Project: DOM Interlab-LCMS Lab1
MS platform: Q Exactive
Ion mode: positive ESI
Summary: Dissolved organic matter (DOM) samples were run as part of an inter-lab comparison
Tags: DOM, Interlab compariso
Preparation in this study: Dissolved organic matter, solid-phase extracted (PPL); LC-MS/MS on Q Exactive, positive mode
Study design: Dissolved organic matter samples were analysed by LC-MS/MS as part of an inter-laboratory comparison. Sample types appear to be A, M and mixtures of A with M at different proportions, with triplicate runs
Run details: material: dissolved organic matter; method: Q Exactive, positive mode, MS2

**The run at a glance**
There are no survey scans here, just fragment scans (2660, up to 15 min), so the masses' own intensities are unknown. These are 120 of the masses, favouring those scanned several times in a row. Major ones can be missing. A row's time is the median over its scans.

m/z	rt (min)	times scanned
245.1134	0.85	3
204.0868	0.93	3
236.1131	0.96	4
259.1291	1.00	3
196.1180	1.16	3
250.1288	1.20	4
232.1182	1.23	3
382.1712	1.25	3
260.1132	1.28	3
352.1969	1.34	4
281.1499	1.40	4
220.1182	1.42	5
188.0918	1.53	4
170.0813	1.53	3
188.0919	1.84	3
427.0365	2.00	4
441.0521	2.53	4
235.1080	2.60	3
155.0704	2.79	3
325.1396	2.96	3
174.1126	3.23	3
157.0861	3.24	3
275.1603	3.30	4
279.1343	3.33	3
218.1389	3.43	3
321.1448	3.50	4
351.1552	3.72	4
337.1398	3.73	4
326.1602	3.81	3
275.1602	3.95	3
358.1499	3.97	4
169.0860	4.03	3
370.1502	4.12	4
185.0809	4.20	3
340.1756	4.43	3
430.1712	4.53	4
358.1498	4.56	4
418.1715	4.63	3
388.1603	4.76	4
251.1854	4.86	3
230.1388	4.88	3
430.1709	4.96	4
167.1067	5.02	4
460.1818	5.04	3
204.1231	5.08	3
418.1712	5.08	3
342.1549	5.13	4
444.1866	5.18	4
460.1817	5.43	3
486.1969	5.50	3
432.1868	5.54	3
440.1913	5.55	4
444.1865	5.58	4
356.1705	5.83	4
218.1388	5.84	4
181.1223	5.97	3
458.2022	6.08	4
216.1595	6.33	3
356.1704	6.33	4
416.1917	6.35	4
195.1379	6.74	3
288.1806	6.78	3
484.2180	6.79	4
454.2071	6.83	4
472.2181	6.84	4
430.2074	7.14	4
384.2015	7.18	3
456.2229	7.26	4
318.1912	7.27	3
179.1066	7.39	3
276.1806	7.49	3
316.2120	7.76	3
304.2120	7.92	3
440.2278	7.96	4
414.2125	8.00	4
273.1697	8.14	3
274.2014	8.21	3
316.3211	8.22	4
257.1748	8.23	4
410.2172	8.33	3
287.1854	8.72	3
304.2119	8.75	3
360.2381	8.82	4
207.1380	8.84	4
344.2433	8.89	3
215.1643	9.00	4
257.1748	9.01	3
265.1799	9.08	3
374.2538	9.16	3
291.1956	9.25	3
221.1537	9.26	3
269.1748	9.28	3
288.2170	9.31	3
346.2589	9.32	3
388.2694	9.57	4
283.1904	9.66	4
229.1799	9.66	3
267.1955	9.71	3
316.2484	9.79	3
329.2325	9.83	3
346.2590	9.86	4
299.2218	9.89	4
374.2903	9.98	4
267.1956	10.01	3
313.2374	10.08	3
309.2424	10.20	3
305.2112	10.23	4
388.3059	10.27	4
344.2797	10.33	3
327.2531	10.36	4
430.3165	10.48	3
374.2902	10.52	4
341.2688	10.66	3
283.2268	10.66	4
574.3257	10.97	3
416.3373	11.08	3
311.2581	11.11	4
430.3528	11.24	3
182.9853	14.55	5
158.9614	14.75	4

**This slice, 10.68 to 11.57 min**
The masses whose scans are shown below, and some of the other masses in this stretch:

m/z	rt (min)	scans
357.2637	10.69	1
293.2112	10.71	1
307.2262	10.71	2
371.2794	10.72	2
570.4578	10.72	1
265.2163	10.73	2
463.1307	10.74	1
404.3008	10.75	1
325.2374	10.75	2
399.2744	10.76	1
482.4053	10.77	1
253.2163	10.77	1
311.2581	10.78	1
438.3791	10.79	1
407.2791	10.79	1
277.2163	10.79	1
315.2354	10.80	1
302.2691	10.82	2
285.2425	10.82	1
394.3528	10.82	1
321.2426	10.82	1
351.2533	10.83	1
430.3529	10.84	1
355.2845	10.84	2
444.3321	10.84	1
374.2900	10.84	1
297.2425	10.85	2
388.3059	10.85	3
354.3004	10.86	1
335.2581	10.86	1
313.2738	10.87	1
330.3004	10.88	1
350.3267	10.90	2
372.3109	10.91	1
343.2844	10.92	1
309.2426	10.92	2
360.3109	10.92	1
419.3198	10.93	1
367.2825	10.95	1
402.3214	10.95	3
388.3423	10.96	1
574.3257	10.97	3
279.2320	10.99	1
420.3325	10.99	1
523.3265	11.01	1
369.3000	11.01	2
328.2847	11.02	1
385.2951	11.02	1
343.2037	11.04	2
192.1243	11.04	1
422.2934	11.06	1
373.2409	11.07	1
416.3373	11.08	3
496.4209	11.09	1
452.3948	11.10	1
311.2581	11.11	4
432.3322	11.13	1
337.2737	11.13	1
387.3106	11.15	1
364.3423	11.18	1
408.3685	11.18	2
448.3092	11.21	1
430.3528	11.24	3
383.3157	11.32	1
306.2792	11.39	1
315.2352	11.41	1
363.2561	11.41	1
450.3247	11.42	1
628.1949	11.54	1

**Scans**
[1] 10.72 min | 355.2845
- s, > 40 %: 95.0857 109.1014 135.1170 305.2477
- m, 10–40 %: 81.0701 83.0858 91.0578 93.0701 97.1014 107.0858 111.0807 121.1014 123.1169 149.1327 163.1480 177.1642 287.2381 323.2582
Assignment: Ion C21H39O4+, likely [M+H]+ of C21H38O4; structure open. Confidence 0.77.
Peak formulas, by exact mass: 323.2582 = C20H35O3+ | 305.2477 = C20H33O2+ | 287.2381 = C20H31O+ | 177.1642 = C13H21+ | 163.1480 = C12H19+ | 149.1327 = C11H17+ | 135.1170 = C10H15+ | 123.1169 = C9H15+ | 121.1014 = C9H13+ | 111.0807 = C7H11O+ | 109.1014 = C8H13+ | 107.0858 = C8H11+ | 97.1014 = C7H13+ | 95.0857 = C7H11+ | 93.0701 = C7H9+ | 83.0858 = C6H11+ | 81.0701 = C6H9+

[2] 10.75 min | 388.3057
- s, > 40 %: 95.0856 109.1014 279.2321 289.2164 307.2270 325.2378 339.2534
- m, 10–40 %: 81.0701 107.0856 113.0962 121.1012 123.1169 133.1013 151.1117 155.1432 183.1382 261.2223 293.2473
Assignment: The ion is C21H42NO5+. Confidence 1.00.
Peak formulas, by exact mass: 339.2534 = C20H35O4+ | 325.2378 = C19H33O4+ | 307.2270 = C19H31O3+ | 293.2473 = C19H33O2+ | 289.2164 = C19H29O2+ | 279.2321 = C18H31O2+ | 261.2223 = C18H29O+ | 183.1382 = C11H19O2+ | 155.1432 = C10H19O+ | 151.1117 = C10H15O+ | 133.1013 = C10H13+ | 123.1169 = C9H15+ | 121.1012 = C9H13+ | 113.0962 = C7H13O+ | 109.1014 = C8H13+ | 107.0856 = C8H11+ | 95.0856 = C7H11+ | 81.0701 = C6H9+

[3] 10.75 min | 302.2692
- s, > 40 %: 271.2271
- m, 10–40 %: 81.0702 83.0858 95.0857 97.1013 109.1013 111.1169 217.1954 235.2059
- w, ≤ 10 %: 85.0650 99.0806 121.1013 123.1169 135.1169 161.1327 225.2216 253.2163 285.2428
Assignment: The ion is C17H36NO3+. Confidence 1.00.
Peak formulas, by exact mass: 285.2428 = C17H33O3+ | 271.2271 = C16H31O3+ | 253.2163 = C16H29O2+ | 235.2059 = C16H27O+ | 225.2216 = C15H29O+ | 217.1954 = C16H25+ | 161.1327 = C12H17+ | 135.1169 = C10H15+ | 123.1169 = C9H15+ | 121.1013 = C9H13+ | 111.1169 = C8H15+ | 109.1013 = C8H13+ | 99.0806 = C6H11O+ | 97.1013 = C7H13+ | 95.0857 = C7H11+ | 85.0650 = C5H9O+ | 83.0858 = C6H11+ | 81.0702 = C6H9+

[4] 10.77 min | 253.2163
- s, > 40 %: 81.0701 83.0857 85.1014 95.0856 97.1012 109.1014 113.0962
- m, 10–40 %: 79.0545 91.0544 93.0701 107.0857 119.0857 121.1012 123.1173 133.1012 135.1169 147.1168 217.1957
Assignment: The ion is C16H29O2+. Confidence 1.00.
Peak formulas, by exact mass: 217.1957 = C16H25+ | 135.1169 = C10H15+ | 133.1012 = C10H13+ | 123.1173 = C9H15+ | 121.1012 = C9H13+ | 119.0857 = C9H11+ | 113.0962 = C7H13O+ | 109.1014 = C8H13+ | 107.0857 = C8H11+ | 97.1012 = C7H13+ | 95.0856 = C7H11+ | 93.0701 = C7H9+ | 91.0544 = C7H7+ | 85.1014 = C6H13+ | 83.0857 = C6H11+ | 81.0701 = C6H9+ | 79.0545 = C6H7+

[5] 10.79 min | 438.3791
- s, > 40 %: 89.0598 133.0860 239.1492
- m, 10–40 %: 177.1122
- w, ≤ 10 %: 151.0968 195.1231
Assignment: Ion C23H52NO6+, likely [M+NH4]+ of C23H48O6; structure open. Confidence 0.95. Class: Organooxygen compounds.
Peak formulas, by exact mass: 239.1492 = C10H23O6+ | 195.1231 = C8H19O5+ | 151.0968 = C6H15O4+
Ranked candidates for C23H48O6 [M+NH4]+: 2-[2-[2-[2-(2-tridecoxyethoxy)ethoxy]ethoxy]ethoxy]ethanol, CCCCCCCCCCCCCOCCOCCOCCOCCOCCO, p=22% | CCCCCCCCCCCC(C)OCCOCCOCCOCCOCCO (in silico), p=5% | not listed, p=73%

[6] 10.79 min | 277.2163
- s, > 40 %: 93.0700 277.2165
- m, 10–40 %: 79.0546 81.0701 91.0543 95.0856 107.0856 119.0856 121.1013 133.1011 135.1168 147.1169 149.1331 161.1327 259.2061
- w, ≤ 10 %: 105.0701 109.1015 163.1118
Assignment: The ion is C18H29O2+. Confidence 1.00.
Peak formulas, by exact mass: 277.2165 = C18H29O2+ precursor | 259.2061 = C18H27O+ | 163.1118 = C11H15O+ | 161.1327 = C12H17+ | 149.1331 = C11H17+ | 147.1169 = C11H15+ | 135.1168 = C10H15+ | 133.1011 = C10H13+ | 121.1013 = C9H13+ | 119.0856 = C9H11+ | 109.1015 = C8H13+ | 107.0856 = C8H11+ | 105.0701 = C8H9+ | 95.0856 = C7H11+ | 93.0700 = C7H9+ | 91.0543 = C7H7+ | 81.0701 = C6H9+ | 79.0546 = C6H7+

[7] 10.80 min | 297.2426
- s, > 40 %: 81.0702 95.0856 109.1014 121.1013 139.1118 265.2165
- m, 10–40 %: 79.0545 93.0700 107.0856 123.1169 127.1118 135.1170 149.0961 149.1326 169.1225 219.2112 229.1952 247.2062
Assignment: The ion is C18H33O3+. Confidence 1.00.
Peak formulas, by exact mass: 265.2165 = C17H29O2+ | 247.2062 = C17H27O+ | 229.1952 = C17H25+ | 219.2112 = C16H27+ | 169.1225 = C10H17O2+ | 149.1326 = C11H17+ | 149.0961 = C10H13O+ | 139.1118 = C9H15O+ | 135.1170 = C10H15+ | 127.1118 = C8H15O+ | 123.1169 = C9H15+ | 121.1013 = C9H13+ | 109.1014 = C8H13+ | 107.0856 = C8H11+ | 95.0856 = C7H11+ | 93.0700 = C7H9+ | 81.0702 = C6H9+ | 79.0545 = C6H7+

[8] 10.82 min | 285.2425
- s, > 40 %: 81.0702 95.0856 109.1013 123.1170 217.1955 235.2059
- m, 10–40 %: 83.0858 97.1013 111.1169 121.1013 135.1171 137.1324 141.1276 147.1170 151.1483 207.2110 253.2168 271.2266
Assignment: The ion is C17H33O3+. Confidence 1.00.
Peak formulas, by exact mass: 271.2266 = C16H31O3+ | 253.2168 = C16H29O2+ | 235.2059 = C16H27O+ | 217.1955 = C16H25+ | 207.2110 = C15H27+ | 151.1483 = C11H19+ | 147.1170 = C11H15+ | 141.1276 = C9H17O+ | 137.1324 = C10H17+ | 135.1171 = C10H15+ | 123.1170 = C9H15+ | 121.1013 = C9H13+ | 111.1169 = C8H15+ | 109.1013 = C8H13+ | 97.1013 = C7H13+ | 95.0856 = C7H11+ | 83.0858 = C6H11+ | 81.0702 = C6H9+

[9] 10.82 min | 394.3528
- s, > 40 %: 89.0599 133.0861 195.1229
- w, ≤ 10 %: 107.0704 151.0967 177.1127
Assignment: Ion C21H48NO5+, likely [M+NH4]+ of C21H44O5; structure open. Confidence 0.98. Class: Organooxygen compounds.
Peak formulas, by exact mass: 195.1229 = C8H19O5+ | 151.0967 = C6H15O4+ | 107.0704 = C4H11O3+
Ranked candidates for C21H44O5 [M+NH4]+: 2-[2-[2-(2-tridecoxyethoxy)ethoxy]ethoxy]ethanol, CCCCCCCCCCCCCOCCOCCOCCOCCO, p=13% | 2-[2-[2-(2-tridecan-7-yloxyethoxy)ethoxy]ethoxy]ethanol, CCCCCCC(CCCCCC)OCCOCCOCCOCCO, p=6% | CCCCCCCCCCCC(C)OCCOCCOCCOCCO (in silico), p=4% | not listed, p=77%

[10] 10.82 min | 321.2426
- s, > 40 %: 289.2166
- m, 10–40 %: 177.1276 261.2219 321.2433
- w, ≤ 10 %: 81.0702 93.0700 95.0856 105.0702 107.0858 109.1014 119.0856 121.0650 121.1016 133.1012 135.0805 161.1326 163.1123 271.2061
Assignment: The ion is C20H33O3+. Confidence 1.00.
Peak formulas, by exact mass: 321.2433 = C20H33O3+ precursor | 289.2166 = C19H29O2+ | 271.2061 = C19H27O+ | 261.2219 = C18H29O+ | 177.1276 = C12H17O+ | 163.1123 = C11H15O+ | 161.1326 = C12H17+ | 135.0805 = C9H11O+ | 133.1012 = C10H13+ | 121.1016 = C9H13+ | 121.0650 = C8H9O+ | 119.0856 = C9H11+ | 109.1014 = C8H13+ | 107.0858 = C8H11+ | 105.0702 = C8H9+ | 95.0856 = C7H11+ | 93.0700 = C7H9+ | 81.0702 = C6H9+

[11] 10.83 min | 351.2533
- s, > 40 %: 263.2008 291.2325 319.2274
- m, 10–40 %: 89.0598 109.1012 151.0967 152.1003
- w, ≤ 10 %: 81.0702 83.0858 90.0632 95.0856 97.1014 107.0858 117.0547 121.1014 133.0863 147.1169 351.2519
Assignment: Ion C21H35O4+, likely [M+H]+ of C21H34O4; structure open. Confidence 0.87.
Peak formulas, by exact mass: 351.2519 = C21H35O4+ precursor | 319.2274 = C20H31O3+ | 291.2325 = C19H31O2+ | 263.2008 = C17H27O2+ | 151.0967 = C6H15O4+ | 147.1169 = C11H15+ | 121.1014 = C9H13+ | 117.0547 = C5H9O3+ | 109.1012 = C8H13+ | 107.0858 = C8H11+ | 97.1014 = C7H13+ | 95.0856 = C7H11+ | 83.0858 = C6H11+ | 81.0702 = C6H9+

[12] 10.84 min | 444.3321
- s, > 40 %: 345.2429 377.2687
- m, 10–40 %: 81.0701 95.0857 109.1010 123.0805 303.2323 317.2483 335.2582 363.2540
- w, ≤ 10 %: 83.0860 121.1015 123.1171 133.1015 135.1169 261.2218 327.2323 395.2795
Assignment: Ion C24H46NO6+, likely [M+NH4]+ of C24H42O6; structure open. Confidence 0.95.
Peak formulas, by exact mass: 395.2795 = C23H39O5+ | 377.2687 = C23H37O4+ | 363.2540 = C22H35O4+ | 345.2429 = C22H33O3+ | 335.2582 = C21H35O3+ | 327.2323 = C22H31O2+ | 317.2483 = C21H33O2+ | 135.1169 = C10H15+ | 133.1015 = C10H13+ | 123.1171 = C9H15+ | 123.0805 = C8H11O+ | 121.1015 = C9H13+ | 109.1010 = C8H13+ | 95.0857 = C7H11+ | 83.0860 = C6H11+ | 81.0701 = C6H9+

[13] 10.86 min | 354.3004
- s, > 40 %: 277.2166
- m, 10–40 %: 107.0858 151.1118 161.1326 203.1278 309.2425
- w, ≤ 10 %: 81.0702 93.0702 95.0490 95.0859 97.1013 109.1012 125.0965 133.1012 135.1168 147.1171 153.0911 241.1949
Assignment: The ion is C21H40NO3+. Confidence 0.97.
Peak formulas, by exact mass: 309.2425 = C19H33O3+ | 277.2166 = C18H29O2+ | 241.1949 = C18H25+ | 161.1326 = C12H17+ | 153.0911 = C9H13O2+ | 151.1118 = C10H15O+ | 147.1171 = C11H15+ | 135.1168 = C10H15+ | 133.1012 = C10H13+ | 125.0965 = C8H13O+ | 109.1012 = C8H13+ | 107.0858 = C8H11+ | 97.1013 = C7H13+ | 95.0859 = C7H11+ | 95.0490 = C6H7O+ | 93.0702 = C7H9+ | 81.0702 = C6H9+

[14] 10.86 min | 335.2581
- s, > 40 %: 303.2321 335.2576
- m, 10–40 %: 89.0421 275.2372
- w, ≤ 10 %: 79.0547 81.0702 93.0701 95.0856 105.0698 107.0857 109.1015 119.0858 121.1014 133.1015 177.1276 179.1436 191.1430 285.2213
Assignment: The ion is C21H35O3+. Confidence 1.00.
Peak formulas, by exact mass: 335.2576 = C21H35O3+ precursor | 303.2321 = C20H31O2+ | 285.2213 = C20H29O+ | 275.2372 = C19H31O+ | 191.1430 = C13H19O+ | 179.1436 = C12H19O+ | 177.1276 = C12H17O+ | 133.1015 = C10H13+ | 121.1014 = C9H13+ | 119.0858 = C9H11+ | 109.1015 = C8H13+ | 107.0857 = C8H11+ | 105.0698 = C8H9+ | 95.0856 = C7H11+ | 93.0701 = C7H9+ | 81.0702 = C6H9+ | 79.0547 = C6H7+

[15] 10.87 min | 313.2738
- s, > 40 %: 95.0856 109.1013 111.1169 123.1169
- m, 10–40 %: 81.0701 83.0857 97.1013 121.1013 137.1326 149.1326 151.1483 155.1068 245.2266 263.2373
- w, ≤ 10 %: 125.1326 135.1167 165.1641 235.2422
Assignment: The ion is C19H37O3+. Confidence 1.00.
Peak formulas, by exact mass: 263.2373 = C18H31O+ | 245.2266 = C18H29+ | 235.2422 = C17H31+ | 165.1641 = C12H21+ | 155.1068 = C9H15O2+ | 151.1483 = C11H19+ | 149.1326 = C11H17+ | 137.1326 = C10H17+ | 135.1167 = C10H15+ | 125.1326 = C9H17+ | 123.1169 = C9H15+ | 121.1013 = C9H13+ | 111.1169 = C8H15+ | 109.1013 = C8H13+ | 97.1013 = C7H13+ | 95.0856 = C7H11+ | 83.0857 = C6H11+ | 81.0701 = C6H9+

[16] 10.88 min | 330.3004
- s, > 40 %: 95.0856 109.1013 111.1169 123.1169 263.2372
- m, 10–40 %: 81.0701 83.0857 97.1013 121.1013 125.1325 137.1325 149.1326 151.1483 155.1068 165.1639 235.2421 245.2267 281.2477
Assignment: The ion is C19H40NO3+. Confidence 1.00.
Peak formulas, by exact mass: 281.2477 = C18H33O2+ | 263.2372 = C18H31O+ | 245.2267 = C18H29+ | 235.2421 = C17H31+ | 165.1639 = C12H21+ | 155.1068 = C9H15O2+ | 151.1483 = C11H19+ | 149.1326 = C11H17+ | 137.1325 = C10H17+ | 125.1325 = C9H17+ | 123.1169 = C9H15+ | 121.1013 = C9H13+ | 111.1169 = C8H15+ | 109.1013 = C8H13+ | 97.1013 = C7H13+ | 95.0856 = C7H11+ | 83.0857 = C6H11+ | 81.0701 = C6H9+

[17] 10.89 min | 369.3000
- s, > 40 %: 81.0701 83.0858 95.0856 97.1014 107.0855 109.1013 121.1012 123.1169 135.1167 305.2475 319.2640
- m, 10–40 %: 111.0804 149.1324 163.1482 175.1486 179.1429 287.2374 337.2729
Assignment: Ion C22H41O4+, likely [M+H]+ of C22H40O4; structure open. Confidence 0.74.
Peak formulas, by exact mass: 319.2640 = C21H35O2+ | 305.2475 = C20H33O2+ | 287.2374 = C20H31O+ | 179.1429 = C12H19O+ | 175.1486 = C13H19+ | 163.1482 = C12H19+ | 149.1324 = C11H17+ | 135.1167 = C10H15+ | 123.1169 = C9H15+ | 121.1012 = C9H13+ | 111.0804 = C7H11O+ | 109.1013 = C8H13+ | 107.0855 = C8H11+ | 97.1014 = C7H13+ | 95.0856 = C7H11+ | 83.0858 = C6H11+ | 81.0701 = C6H9+

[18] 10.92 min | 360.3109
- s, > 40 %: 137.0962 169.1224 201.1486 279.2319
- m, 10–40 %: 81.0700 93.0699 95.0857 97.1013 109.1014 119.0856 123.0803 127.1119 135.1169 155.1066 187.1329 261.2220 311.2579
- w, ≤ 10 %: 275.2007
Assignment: Ion C20H42NO4+, likely [M+NH4]+ of C20H38O4; structure open. Confidence 0.85.
Peak formulas, by exact mass: 311.2579 = C19H35O3+ | 279.2319 = C18H31O2+ | 261.2220 = C18H29O+ | 201.1486 = C11H21O3+ | 187.1329 = C10H19O3+ | 169.1224 = C10H17O2+ | 155.1066 = C9H15O2+ | 137.0962 = C9H13O+ | 135.1169 = C10H15+ | 127.1119 = C8H15O+ | 123.0803 = C8H11O+ | 119.0856 = C9H11+ | 109.1014 = C8H13+ | 97.1013 = C7H13+ | 95.0857 = C7H11+ | 93.0699 = C7H9+ | 81.0700 = C6H9+

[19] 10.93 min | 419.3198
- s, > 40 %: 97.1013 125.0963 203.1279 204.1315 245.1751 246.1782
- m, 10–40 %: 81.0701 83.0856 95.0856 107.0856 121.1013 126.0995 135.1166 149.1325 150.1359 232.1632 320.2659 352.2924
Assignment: Ion C22H44NO6+, likely [M+NH4]+ of C22H40O6; structure open. What was isolated is the M+1 isotope of that ion. Confidence 0.81.

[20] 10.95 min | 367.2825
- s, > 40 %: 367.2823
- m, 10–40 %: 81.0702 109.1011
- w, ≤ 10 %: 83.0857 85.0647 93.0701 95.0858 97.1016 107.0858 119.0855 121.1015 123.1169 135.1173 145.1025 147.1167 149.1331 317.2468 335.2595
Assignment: Best ion formula, uncertain: C20H40NaO4+. This ion alone may not settle the call. Confidence 0.74.
Peak formulas, by exact mass: 367.2823 = C20H40NaO4+ precursor | 149.1331 = C11H17+ | 147.1167 = C11H15+ | 135.1173 = C10H15+ | 123.1169 = C9H15+ | 121.1015 = C9H13+ | 119.0855 = C9H11+ | 109.1011 = C8H13+ | 107.0858 = C8H11+ | 97.1016 = C7H13+ | 95.0858 = C7H11+ | 93.0701 = C7H9+ | 85.0647 = C5H9O+ | 83.0857 = C6H11+ | 81.0702 = C6H9+

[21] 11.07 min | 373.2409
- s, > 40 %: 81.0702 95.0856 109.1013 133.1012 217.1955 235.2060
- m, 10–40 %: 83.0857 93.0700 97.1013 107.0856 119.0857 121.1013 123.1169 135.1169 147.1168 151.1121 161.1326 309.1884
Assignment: Formula candidates: C20H37O4S+, score 0.60. Top candidate: [M+H]+ of C20H36O4S. Under C20H37O4S+: fragment formulas: 309.1884 C18H29O2S+, 235.2060 C16H27O+, 217.1955 C16H25+, 161.1326 C12H17+, 151.1121 C10H15O+, 147.1168 C11H15+, 135.1169 C10H15+, 133.1012 C10H13+, 123.1169 C9H15+, 121.1013 C9H13+, 119.0857 C9H11+, 109.1013 C8H13+, 107.0856 C8H11+, 97.1013 C7H13+, 95.0856 C7H11+, 93.0700 C7H9+, 83.0857 C6H11+, 81.0702 C6H9+. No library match.

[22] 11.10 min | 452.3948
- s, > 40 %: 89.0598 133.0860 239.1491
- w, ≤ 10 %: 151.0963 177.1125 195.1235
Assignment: Likely CCCCCCCCCCCCCCOCCOCCOCCOCCOCCO or a close isomer (C24H50O6, [M+NH4]+). Confidence 0.74. Class: Organooxygen compounds.
Peak formulas, by exact mass: 239.1491 = C10H23O6+ | 195.1235 = C8H19O5+ | 151.0963 = C6H15O4+

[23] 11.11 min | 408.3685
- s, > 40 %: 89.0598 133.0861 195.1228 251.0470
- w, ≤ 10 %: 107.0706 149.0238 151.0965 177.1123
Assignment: Tentatively 2-[2-[2-(2-tetradecoxyethoxy)ethoxy]ethoxy]ethanol, CCCCCCCCCCCCCCOCCOCCOCCOCCO or a related isomer (C22H46O5, [M+NH4]+). Confidence 0.61. Class: Organooxygen compounds.
Peak formulas, by exact mass: 195.1228 = C8H19O5+ | 151.0965 = C6H15O4+ | 107.0706 = C4H11O3+

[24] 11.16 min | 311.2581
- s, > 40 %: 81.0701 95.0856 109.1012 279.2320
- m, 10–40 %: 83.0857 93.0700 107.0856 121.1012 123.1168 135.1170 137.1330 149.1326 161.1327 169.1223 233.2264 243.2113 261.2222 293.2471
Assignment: The ion is C19H35O3+. Confidence 1.00.
Peak formulas, by exact mass: 293.2471 = C19H33O2+ | 279.2320 = C18H31O2+ | 261.2222 = C18H29O+ | 243.2113 = C18H27+ | 233.2264 = C17H29+ | 169.1223 = C10H17O2+ | 161.1327 = C12H17+ | 149.1326 = C11H17+ | 137.1330 = C10H17+ | 135.1170 = C10H15+ | 123.1168 = C9H15+ | 121.1012 = C9H13+ | 109.1012 = C8H13+ | 107.0856 = C8H11+ | 95.0856 = C7H11+ | 93.0700 = C7H9+ | 83.0857 = C6H11+ | 81.0701 = C6H9+

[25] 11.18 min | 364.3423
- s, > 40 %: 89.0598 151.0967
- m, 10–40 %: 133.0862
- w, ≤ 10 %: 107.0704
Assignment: Tentatively 2-[2-(2-tetradecoxyethoxy)ethoxy]ethanol, CCCCCCCCCCCCCCOCCOCCOCCO or a related isomer (C20H42O4, [M+NH4]+). Confidence 0.60. Class: Organooxygen compounds.
Peak formulas, by exact mass: 151.0967 = C6H15O4+ | 107.0704 = C4H11O3+

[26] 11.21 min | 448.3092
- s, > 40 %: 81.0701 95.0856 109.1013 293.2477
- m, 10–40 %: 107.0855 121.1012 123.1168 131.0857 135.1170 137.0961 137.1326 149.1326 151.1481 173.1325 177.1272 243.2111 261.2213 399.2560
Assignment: Formula candidates: C23H46NO5S+, score 0.72. Under C23H46NO5S+: peaks explained: 399.2560 C22H39O4S+, 293.2477 C19H33O2+, 243.2111 C18H27+, 177.1272 C12H17O+, 173.1325 C13H17+, 151.1481 C11H19+, 149.1326 C11H17+, 137.1326 C10H17+, 137.0961 C9H13O+, 135.1170 C10H15+, 131.0857 C10H11+, 123.1168 C9H15+, 121.1012 C9H13+, 109.1013 C8H13+, 107.0855 C8H11+, 95.0856 C7H11+, 81.0701 C6H9+. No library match.

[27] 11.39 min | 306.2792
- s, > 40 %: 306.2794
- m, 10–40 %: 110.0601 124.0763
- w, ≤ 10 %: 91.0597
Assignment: Ion C20H36NO+, likely [M+H]+ of C20H35NO; structure open. Confidence 0.88.
Peak formulas, by exact mass: 306.2794 = C20H36NO+ precursor | 124.0763 = C7H10NO+ | 110.0601 = C6H8NO+
Ranked candidates for C20H35NO [M+H]+: 4-tetradecoxyaniline, CCCCCCCCCCCCCCOc1ccc(N)cc1, p=9% | 2-tetradecoxyaniline, CCCCCCCCCCCCCCOc1ccccc1N, p=8% | not listed, p=83%

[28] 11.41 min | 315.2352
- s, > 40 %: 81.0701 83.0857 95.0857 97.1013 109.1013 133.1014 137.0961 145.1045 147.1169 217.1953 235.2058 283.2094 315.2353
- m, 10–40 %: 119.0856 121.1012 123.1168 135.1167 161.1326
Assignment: Neutral losses: CH4O to 283.2094. Formula candidates: C18H35O2S+, score 0.89. Under C18H35O2S+: assigned product ions: 283.2094 C17H31OS+, 235.2058 C16H27O+, 217.1953 C16H25+, 161.1326 C12H17+, 147.1169 C11H15+, 145.1045 C8H17S+, 137.0961 C9H13O+, 135.1167 C10H15+, 133.1014 C10H13+, 123.1168 C9H15+, 121.1012 C9H13+, 119.0856 C9H11+, 109.1013 C8H13+, 97.1013 C7H13+, 95.0857 C7H11+, 83.0857 C6H11+, 81.0701 C6H9+. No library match.

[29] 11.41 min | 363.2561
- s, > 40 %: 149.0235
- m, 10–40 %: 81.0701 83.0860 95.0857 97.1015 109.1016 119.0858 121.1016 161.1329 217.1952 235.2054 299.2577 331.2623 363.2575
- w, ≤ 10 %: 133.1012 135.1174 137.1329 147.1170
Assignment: Best ion formula, uncertain: C19H39O4S+. The call may need more than this one scan. Confidence 0.58.
Peak formulas, by exact mass: 363.2575 = C19H39O4S+ precursor | 299.2577 = C18H35O3+ | 235.2054 = C16H27O+ | 217.1952 = C16H25+ | 161.1329 = C12H17+ | 147.1170 = C11H15+ | 137.1329 = C10H17+ | 135.1174 = C10H15+ | 133.1012 = C10H13+ | 121.1016 = C9H13+ | 119.0858 = C9H11+ | 109.1016 = C8H13+ | 97.1015 = C7H13+ | 95.0857 = C7H11+ | 83.0860 = C6H11+ | 81.0701 = C6H9+

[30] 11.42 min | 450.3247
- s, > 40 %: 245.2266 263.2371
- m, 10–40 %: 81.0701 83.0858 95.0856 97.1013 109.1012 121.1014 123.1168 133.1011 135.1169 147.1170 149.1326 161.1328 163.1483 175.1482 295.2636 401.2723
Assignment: Best ion formula, uncertain: C23H48NO5S+. Confidence 0.73.
Peak formulas, by exact mass: 401.2723 = C22H41O4S+ | 295.2636 = C19H35O2+ | 245.2266 = C18H29+ | 175.1482 = C13H19+ | 163.1483 = C12H19+ | 161.1328 = C12H17+ | 149.1326 = C11H17+ | 147.1170 = C11H15+ | 135.1169 = C10H15+ | 133.1011 = C10H13+ | 123.1168 = C9H15+ | 121.1014 = C9H13+ | 109.1012 = C8H13+ | 97.1013 = C7H13+ | 95.0856 = C7H11+ | 83.0858 = C6H11+ | 81.0701 = C6H9+

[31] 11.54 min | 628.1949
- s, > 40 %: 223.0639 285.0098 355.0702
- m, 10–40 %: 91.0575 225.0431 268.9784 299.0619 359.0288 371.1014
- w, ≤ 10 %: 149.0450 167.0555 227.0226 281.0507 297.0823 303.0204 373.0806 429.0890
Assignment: Likely siloxane background ion. Confidence 0.95.

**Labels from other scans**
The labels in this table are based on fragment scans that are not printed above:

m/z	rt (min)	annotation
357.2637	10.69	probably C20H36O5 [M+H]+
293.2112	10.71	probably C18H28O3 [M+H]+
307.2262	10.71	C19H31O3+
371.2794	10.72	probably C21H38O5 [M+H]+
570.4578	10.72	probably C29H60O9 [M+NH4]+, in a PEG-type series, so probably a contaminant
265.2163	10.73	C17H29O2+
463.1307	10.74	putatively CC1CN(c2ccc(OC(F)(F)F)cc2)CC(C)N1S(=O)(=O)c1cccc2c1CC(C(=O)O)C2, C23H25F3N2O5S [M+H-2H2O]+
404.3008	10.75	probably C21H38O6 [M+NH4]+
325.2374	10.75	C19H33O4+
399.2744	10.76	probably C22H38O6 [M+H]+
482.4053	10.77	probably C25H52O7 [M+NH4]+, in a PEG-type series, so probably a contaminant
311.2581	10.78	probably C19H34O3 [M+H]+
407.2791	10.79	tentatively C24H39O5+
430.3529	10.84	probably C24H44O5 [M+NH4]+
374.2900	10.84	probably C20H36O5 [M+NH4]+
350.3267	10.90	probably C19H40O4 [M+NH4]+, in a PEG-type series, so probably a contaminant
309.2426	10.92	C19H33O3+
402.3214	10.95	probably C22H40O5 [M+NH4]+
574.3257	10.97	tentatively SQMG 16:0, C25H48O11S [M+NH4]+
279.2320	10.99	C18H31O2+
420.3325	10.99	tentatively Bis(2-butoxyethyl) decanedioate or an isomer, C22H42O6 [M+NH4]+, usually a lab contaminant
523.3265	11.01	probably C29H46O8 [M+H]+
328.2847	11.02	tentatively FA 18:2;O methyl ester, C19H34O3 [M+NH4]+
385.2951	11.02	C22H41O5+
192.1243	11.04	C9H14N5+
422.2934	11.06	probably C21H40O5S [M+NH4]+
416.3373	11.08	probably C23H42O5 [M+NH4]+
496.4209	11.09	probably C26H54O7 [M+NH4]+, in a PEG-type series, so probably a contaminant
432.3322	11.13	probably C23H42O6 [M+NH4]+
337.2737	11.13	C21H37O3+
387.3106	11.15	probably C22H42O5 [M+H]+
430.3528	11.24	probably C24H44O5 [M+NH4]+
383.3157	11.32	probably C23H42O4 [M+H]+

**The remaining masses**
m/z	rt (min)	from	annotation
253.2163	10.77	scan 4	C16H29O2+
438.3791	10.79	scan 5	probably C23H48O6 [M+NH4]+, in a PEG-type series, so probably a contaminant
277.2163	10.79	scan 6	C18H29O2+
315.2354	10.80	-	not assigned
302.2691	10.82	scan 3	C17H36NO3+
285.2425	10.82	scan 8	C17H33O3+
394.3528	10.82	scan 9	probably C21H44O5 [M+NH4]+, in a PEG-type series, so probably a contaminant
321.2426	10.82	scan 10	C20H33O3+
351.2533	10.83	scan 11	probably C21H34O4 [M+H]+
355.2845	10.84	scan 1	probably C21H38O4 [M+H]+
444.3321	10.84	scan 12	probably C24H42O6 [M+NH4]+
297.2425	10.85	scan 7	C18H33O3+
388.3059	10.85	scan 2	C21H42NO5+
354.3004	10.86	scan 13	C21H40NO3+
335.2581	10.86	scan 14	C21H35O3+
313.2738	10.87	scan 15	C19H37O3+
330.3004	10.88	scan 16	C19H40NO3+
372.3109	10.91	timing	probably [M+NH4]+ of the molecule that gives 355.2845 (C21H38O4)
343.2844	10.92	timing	probably [M+H]+ of the molecule that gives 360.3109 (C20H38O4)
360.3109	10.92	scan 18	probably C20H38O4 [M+NH4]+
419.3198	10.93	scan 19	perhaps an isotope peak of C22H44NO6+
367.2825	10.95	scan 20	tentatively C20H40NaO4+
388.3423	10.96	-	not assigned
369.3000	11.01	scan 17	probably C22H40O4 [M+H]+
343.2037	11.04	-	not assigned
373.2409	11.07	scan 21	not assigned
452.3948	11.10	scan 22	likely CCCCCCCCCCCCCCOCCOCCOCCOCCOCCO or an isomer, C24H50O6 [M+NH4]+, usually a lab contaminant
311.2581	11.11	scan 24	C19H35O3+
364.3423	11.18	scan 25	tentatively 2-[2-(2-tetradecoxyethoxy)ethoxy]ethanol or an isomer, C20H42O4 [M+NH4]+, usually a lab contaminant
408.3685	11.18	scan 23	tentatively 2-[2-[2-(2-tetradecoxyethoxy)ethoxy]ethoxy]ethanol or an isomer, C22H46O5 [M+NH4]+, usually a lab contaminant
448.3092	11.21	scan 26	not assigned
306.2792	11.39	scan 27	probably C20H35NO [M+H]+
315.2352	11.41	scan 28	not assigned
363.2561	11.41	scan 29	tentatively C19H39O4S+
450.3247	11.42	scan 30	tentatively C23H48NO5S+
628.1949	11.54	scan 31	probably a siloxane background ion

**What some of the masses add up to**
- At 10.84 min, 2 masses probably come from one molecule, C21H38O4: 355.2845 [M+H]+ and 372.3109 [M+NH4]+.
- At 10.92 min, 2 masses probably come from one molecule, C20H38O4: 360.3109 [M+NH4]+ and 343.2844 [M+H]+.